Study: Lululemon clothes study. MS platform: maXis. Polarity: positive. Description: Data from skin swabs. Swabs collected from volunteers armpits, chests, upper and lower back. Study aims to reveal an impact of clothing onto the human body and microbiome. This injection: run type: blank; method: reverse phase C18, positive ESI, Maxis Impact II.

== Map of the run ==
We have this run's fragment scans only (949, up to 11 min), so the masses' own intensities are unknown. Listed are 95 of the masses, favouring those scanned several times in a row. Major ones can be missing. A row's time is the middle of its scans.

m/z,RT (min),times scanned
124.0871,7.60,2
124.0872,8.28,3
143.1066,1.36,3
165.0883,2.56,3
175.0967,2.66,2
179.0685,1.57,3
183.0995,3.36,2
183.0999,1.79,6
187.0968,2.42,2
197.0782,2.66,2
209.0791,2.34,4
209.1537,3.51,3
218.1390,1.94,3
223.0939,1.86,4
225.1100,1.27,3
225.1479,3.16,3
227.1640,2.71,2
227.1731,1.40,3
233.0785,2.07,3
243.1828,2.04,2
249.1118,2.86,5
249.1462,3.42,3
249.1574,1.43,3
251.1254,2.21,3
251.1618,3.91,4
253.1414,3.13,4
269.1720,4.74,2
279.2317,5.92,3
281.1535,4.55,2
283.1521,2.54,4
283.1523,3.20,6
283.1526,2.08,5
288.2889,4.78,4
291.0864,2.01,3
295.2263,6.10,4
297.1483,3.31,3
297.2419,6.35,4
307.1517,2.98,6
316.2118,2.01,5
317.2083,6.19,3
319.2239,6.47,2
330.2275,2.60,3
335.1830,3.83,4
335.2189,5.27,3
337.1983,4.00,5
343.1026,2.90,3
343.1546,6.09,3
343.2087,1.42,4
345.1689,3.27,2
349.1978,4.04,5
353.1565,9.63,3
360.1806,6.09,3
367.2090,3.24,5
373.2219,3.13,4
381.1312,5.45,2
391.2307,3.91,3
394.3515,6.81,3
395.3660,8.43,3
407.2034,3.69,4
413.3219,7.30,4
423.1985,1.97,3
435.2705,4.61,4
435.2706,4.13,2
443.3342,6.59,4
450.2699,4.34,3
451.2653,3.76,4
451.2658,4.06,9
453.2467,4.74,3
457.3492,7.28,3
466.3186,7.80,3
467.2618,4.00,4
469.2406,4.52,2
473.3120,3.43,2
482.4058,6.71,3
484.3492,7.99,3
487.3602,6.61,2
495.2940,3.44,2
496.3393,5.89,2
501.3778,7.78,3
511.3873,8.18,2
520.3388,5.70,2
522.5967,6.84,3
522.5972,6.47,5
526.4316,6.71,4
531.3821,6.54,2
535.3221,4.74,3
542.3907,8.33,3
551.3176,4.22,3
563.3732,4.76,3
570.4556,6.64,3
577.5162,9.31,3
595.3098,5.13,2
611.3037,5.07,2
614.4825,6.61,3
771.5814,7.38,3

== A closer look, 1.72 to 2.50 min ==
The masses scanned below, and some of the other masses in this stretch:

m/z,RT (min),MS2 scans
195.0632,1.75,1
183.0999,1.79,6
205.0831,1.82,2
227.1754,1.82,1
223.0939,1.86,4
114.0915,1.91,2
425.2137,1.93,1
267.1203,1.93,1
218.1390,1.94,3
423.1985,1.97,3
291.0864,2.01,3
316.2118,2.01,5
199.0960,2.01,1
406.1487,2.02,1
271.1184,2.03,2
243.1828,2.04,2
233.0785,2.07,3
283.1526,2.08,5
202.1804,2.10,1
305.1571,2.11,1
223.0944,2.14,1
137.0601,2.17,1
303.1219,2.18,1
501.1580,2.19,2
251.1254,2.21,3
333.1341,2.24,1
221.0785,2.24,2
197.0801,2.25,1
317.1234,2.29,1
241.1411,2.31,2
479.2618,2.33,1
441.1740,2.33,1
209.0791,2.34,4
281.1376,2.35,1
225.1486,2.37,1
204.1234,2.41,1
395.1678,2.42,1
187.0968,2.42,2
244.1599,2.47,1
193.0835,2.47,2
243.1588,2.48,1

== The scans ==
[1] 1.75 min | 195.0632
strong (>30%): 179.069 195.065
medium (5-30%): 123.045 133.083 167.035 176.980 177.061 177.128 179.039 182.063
Best ion formula, uncertain: C8H12NaO4+. A better scan would help confirm this.

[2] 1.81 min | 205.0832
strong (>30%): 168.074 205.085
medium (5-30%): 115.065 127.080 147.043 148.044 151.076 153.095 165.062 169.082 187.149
The ion is C10H14NaO3+. Another ion of the same compound would help confirm this.

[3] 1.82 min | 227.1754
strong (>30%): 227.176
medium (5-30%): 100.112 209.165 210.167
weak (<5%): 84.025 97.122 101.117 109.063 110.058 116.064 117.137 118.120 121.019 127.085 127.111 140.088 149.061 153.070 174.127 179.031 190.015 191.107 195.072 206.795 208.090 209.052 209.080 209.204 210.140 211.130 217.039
Best ion formula, uncertain: C12H23N2O2+.
Assigned peaks:
  100.112 = C6H14N+
  109.063 = C7H9O+
  117.137 = C6H17N2+
  127.085 = C6H11N2O+
  127.111 = C8H15O+
  174.127 = C12H16N+
  209.165 = C12H21N2O+
  227.176 = precursor

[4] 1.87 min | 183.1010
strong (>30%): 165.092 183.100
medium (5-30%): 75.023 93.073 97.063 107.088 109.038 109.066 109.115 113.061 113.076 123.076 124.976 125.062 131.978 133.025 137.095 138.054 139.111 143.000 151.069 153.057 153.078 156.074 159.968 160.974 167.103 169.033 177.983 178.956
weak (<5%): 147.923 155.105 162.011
Likely formula C10H14O3 ([M+H]+, ion C10H15O3+).

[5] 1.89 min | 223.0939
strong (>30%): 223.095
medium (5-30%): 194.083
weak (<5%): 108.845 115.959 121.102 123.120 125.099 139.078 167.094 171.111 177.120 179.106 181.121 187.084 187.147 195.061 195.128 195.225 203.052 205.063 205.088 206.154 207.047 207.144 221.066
Best ion formula, uncertain: C10H16NaO4+. A better scan would help confirm this.

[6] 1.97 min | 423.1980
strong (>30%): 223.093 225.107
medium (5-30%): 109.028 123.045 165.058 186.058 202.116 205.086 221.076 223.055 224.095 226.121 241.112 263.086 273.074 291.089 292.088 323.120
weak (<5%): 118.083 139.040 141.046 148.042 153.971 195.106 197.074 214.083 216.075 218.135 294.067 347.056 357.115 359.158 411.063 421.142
Best ion formula, uncertain: C20H32NaO8+.
Assigned peaks:
  123.045 = C7H7O2+
  139.040 = C7H7O3+
  221.076 = C10H14NaO4+
  223.093 = C10H16NaO4+
  225.107 = C10H18NaO4+

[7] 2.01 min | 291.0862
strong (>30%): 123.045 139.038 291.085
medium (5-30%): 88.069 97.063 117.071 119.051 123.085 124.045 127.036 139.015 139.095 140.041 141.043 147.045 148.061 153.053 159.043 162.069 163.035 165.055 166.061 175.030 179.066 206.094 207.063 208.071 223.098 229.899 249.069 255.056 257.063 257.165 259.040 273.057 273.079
Tentatively epicatechin, Oc1cc(O)c2c(c1)OC(c1ccc(O)c(O)c1)C(O)C2 or a related isomer (C15H14O6, [M+H]+). Class: Flavonoids.
Ranked candidates for C15H14O6 [M+H]+:
  0.32 epicatechin, Oc1cc(O)c2c(c1)OC(c1ccc(O)c(O)c1)C(O)C2
  0.10 2-(2,3-dihydroxyphenyl)-3,4-dihydro-2H-chromene-3,5,7-triol, Oc1cc(O)c2c(c1)OC(c1cccc(O)c1O)C(O)C2
  0.07 3`,4,4`,5,7-Pentahydroxyflavan, Oc1cc(O)c2c(c1)OC(c1ccc(O)c(O)c1)CC2O
  0.03 Oc1cc(C2Oc3cccc(O)c3CC2O)cc(O)c1O
  0.48 not listed
Assigned peaks:
  97.063 = C6H9O+
  117.071 = C9H9+
  119.051 = C8H7O+
  123.045 = C7H7O2+
  139.038 = C7H7O3+
  147.045 = C9H7O2+
  153.053 = C8H9O3+
  159.043 = C10H7O2+
  165.055 = C9H9O3+
  207.063 = C11H11O4+
  291.085 = precursor

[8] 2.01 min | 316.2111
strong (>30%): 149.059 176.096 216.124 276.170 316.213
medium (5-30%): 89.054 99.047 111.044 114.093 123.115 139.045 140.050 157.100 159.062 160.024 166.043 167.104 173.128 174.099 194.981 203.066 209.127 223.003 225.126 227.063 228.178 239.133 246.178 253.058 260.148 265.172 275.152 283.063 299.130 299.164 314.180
Best ion formula, uncertain: C16H30NO5+. A better scan would help confirm this. Some main peaks are unassigned, so the spectrum may be mixed.

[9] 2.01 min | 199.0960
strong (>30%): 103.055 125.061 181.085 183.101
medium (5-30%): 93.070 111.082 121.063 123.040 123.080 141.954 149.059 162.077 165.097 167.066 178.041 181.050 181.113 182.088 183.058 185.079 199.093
Best ion formula, uncertain: C10H15O4+.
Ranked candidates for C10H14O4 [M+H]+:
  0.10 Annularin B, CCCc1oc(=O)cc(OC)c1CO
  0.03 COC(=O)C1C(=O)CC2(C)CCC1O2
  0.87 not listed
Assigned peaks:
  93.070 = C7H9+
  103.055 = C8H7+
  111.082 = C7H11O+
  123.080 = C8H11O+
  125.061 = C7H9O2+
  149.059 = C9H9O2+
  181.085 = C10H13O3+
  185.079 = C9H13O4+

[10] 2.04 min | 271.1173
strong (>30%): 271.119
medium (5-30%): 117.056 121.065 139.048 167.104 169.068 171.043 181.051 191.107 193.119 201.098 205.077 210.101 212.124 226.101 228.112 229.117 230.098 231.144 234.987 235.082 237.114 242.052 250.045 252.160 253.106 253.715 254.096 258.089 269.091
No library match. No confident formula. Neutral losses: H2O to 253.106, HNCO to 228.112.

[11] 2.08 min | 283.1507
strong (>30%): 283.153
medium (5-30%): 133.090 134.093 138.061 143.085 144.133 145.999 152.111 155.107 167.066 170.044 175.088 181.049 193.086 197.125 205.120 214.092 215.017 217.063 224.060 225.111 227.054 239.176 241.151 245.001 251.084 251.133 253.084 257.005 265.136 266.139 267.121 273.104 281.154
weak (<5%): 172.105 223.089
Best ion formula, uncertain: C15H23O5+. A better scan would help confirm this.

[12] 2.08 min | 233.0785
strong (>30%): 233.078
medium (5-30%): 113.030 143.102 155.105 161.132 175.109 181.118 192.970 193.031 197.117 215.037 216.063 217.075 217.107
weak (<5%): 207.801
Best ion formula, uncertain: C11H14NaO4+. Another ion of the same compound would help confirm this. Some main peaks are unassigned, so the spectrum may be mixed.

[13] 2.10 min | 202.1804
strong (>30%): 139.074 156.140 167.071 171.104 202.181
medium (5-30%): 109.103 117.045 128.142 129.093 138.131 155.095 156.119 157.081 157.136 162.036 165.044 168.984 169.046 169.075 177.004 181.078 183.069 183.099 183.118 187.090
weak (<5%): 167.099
Best ion formula, uncertain: C11H24NO2+. Some main peaks are unassigned, so the spectrum may be mixed.

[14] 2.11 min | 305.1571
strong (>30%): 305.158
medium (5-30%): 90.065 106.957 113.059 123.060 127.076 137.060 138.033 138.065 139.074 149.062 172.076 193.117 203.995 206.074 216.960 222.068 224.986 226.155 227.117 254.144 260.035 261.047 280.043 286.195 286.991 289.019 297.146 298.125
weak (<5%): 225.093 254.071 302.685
The ion is C12H26NaO7+. Another ion of the same compound would help confirm this.

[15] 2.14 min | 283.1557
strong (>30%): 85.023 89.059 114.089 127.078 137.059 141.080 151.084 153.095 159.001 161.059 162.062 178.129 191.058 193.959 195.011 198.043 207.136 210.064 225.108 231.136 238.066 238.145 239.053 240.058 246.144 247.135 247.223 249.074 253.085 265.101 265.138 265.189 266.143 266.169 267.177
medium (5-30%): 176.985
Best ion formula, uncertain: C15H23O5+. A better scan would help confirm this. Some main peaks are unassigned, so the spectrum may be mixed.

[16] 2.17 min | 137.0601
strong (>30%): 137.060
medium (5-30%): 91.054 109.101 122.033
Likely formula C8H8O2 ([M+H]+, ion C8H9O2+).

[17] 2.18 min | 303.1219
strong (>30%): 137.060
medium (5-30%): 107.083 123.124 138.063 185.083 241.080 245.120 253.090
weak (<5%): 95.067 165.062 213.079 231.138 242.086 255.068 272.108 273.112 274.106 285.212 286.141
Best ion formula, uncertain: C17H19O5+.
Assigned peaks:
  137.060 = C8H9O2+
  185.083 = C9H13O4+
  231.138 = C15H19O2+
  245.120 = C15H17O3+
  255.068 = C15H11O4+
  273.112 = C16H17O4+

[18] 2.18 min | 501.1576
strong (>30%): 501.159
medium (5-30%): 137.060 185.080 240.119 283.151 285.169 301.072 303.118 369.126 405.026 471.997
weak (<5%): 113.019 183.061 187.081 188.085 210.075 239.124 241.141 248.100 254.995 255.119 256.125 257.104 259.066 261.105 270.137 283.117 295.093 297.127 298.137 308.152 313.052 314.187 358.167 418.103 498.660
[M+Na]+ of C20H30O13; probably Kelampayoside A, COc1cc(OC2OC(COC3OCC(O)(CO)C3O)C(O)C(O)C2O)cc(OC)c1OC or a near isomer. Another ion of the same compound would help confirm this.
Assigned peaks:
  137.060 = C8H9O2+
  183.061 = C7H12NaO4+
  239.124 = C11H20NaO4+
  257.104 = C12H17O6+
  259.066 = C7H15O10+
  283.151 = C13H24NaO5+
  297.127 = C13H22NaO6+
  303.118 = C15H20NaO5+
  313.052 = C11H14NaO9+
  501.159 = precursor

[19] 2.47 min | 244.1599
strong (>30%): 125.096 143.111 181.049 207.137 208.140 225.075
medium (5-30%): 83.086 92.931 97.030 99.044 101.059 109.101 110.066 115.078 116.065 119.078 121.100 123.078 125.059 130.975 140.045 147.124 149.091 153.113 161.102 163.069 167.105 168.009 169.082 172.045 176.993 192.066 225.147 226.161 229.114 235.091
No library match. No confident formula. Neutral losses: 2 H2O to 208.140. Fragments with one fitting formula: 149.091 C5H13N2O3+, 83.086 C6H11+.

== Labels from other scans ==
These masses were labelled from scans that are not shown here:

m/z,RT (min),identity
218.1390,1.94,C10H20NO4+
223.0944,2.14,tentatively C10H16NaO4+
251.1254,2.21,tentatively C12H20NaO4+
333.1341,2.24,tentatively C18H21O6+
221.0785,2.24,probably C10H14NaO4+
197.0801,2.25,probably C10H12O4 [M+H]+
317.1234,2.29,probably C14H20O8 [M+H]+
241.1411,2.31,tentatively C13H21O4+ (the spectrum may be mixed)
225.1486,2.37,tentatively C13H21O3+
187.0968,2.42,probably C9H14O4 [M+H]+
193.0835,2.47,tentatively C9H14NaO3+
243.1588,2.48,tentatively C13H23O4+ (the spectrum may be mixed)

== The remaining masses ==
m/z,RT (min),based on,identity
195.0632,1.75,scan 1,tentatively C8H12NaO4+
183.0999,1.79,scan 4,probably C10H14O3 [M+H]+
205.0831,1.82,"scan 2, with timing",probably [M+Na]+ of the molecule that gives 183.0999 (C10H14O3)
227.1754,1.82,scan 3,tentatively C12H23N2O2+
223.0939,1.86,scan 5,tentatively C10H16NaO4+
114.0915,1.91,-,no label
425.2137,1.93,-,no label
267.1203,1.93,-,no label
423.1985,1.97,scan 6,tentatively C20H32NaO8+
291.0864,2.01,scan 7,"tentatively epicatechin or an isomer, C15H14O6 [M+H]+"
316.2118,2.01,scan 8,tentatively C16H30NO5+ (the spectrum may be mixed)
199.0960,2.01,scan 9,tentatively C10H15O4+
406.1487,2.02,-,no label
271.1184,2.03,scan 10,no label
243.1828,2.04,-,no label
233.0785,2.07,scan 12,tentatively C11H14NaO4+ (the spectrum may be mixed)
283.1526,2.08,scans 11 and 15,tentatively C15H23O5+
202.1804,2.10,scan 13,tentatively C11H24NO2+ (the spectrum may be mixed)
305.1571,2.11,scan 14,probably C12H26NaO7+
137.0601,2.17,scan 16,probably C8H8O2 [M+H]+
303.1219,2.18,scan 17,tentatively C17H19O5+
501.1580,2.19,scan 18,"likely Kelampayoside A or an isomer, C20H30O13 [M+Na]+"
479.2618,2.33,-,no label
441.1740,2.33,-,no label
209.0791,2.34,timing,probably [M+Na]+ of the molecule that gives 187.0968 (C9H14O4)
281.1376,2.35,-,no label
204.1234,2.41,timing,probably [M+NH4]+ of the molecule that gives 187.0968 (C9H14O4)
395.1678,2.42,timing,probably [2M+Na]+ of the molecule that gives 187.0968 (C9H14O4)
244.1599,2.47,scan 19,no label

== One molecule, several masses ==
- At 1.79 min, 2 masses probably come from one molecule, C10H14O3: 183.0999 [M+H]+ and 205.0831 [M+Na]+.
- At 2.42 min, 4 masses probably come from one molecule, C9H14O4: 187.0968 [M+H]+, 209.0791 [M+Na]+, 204.1234 [M+NH4]+ and 395.1678 [2M+Na]+.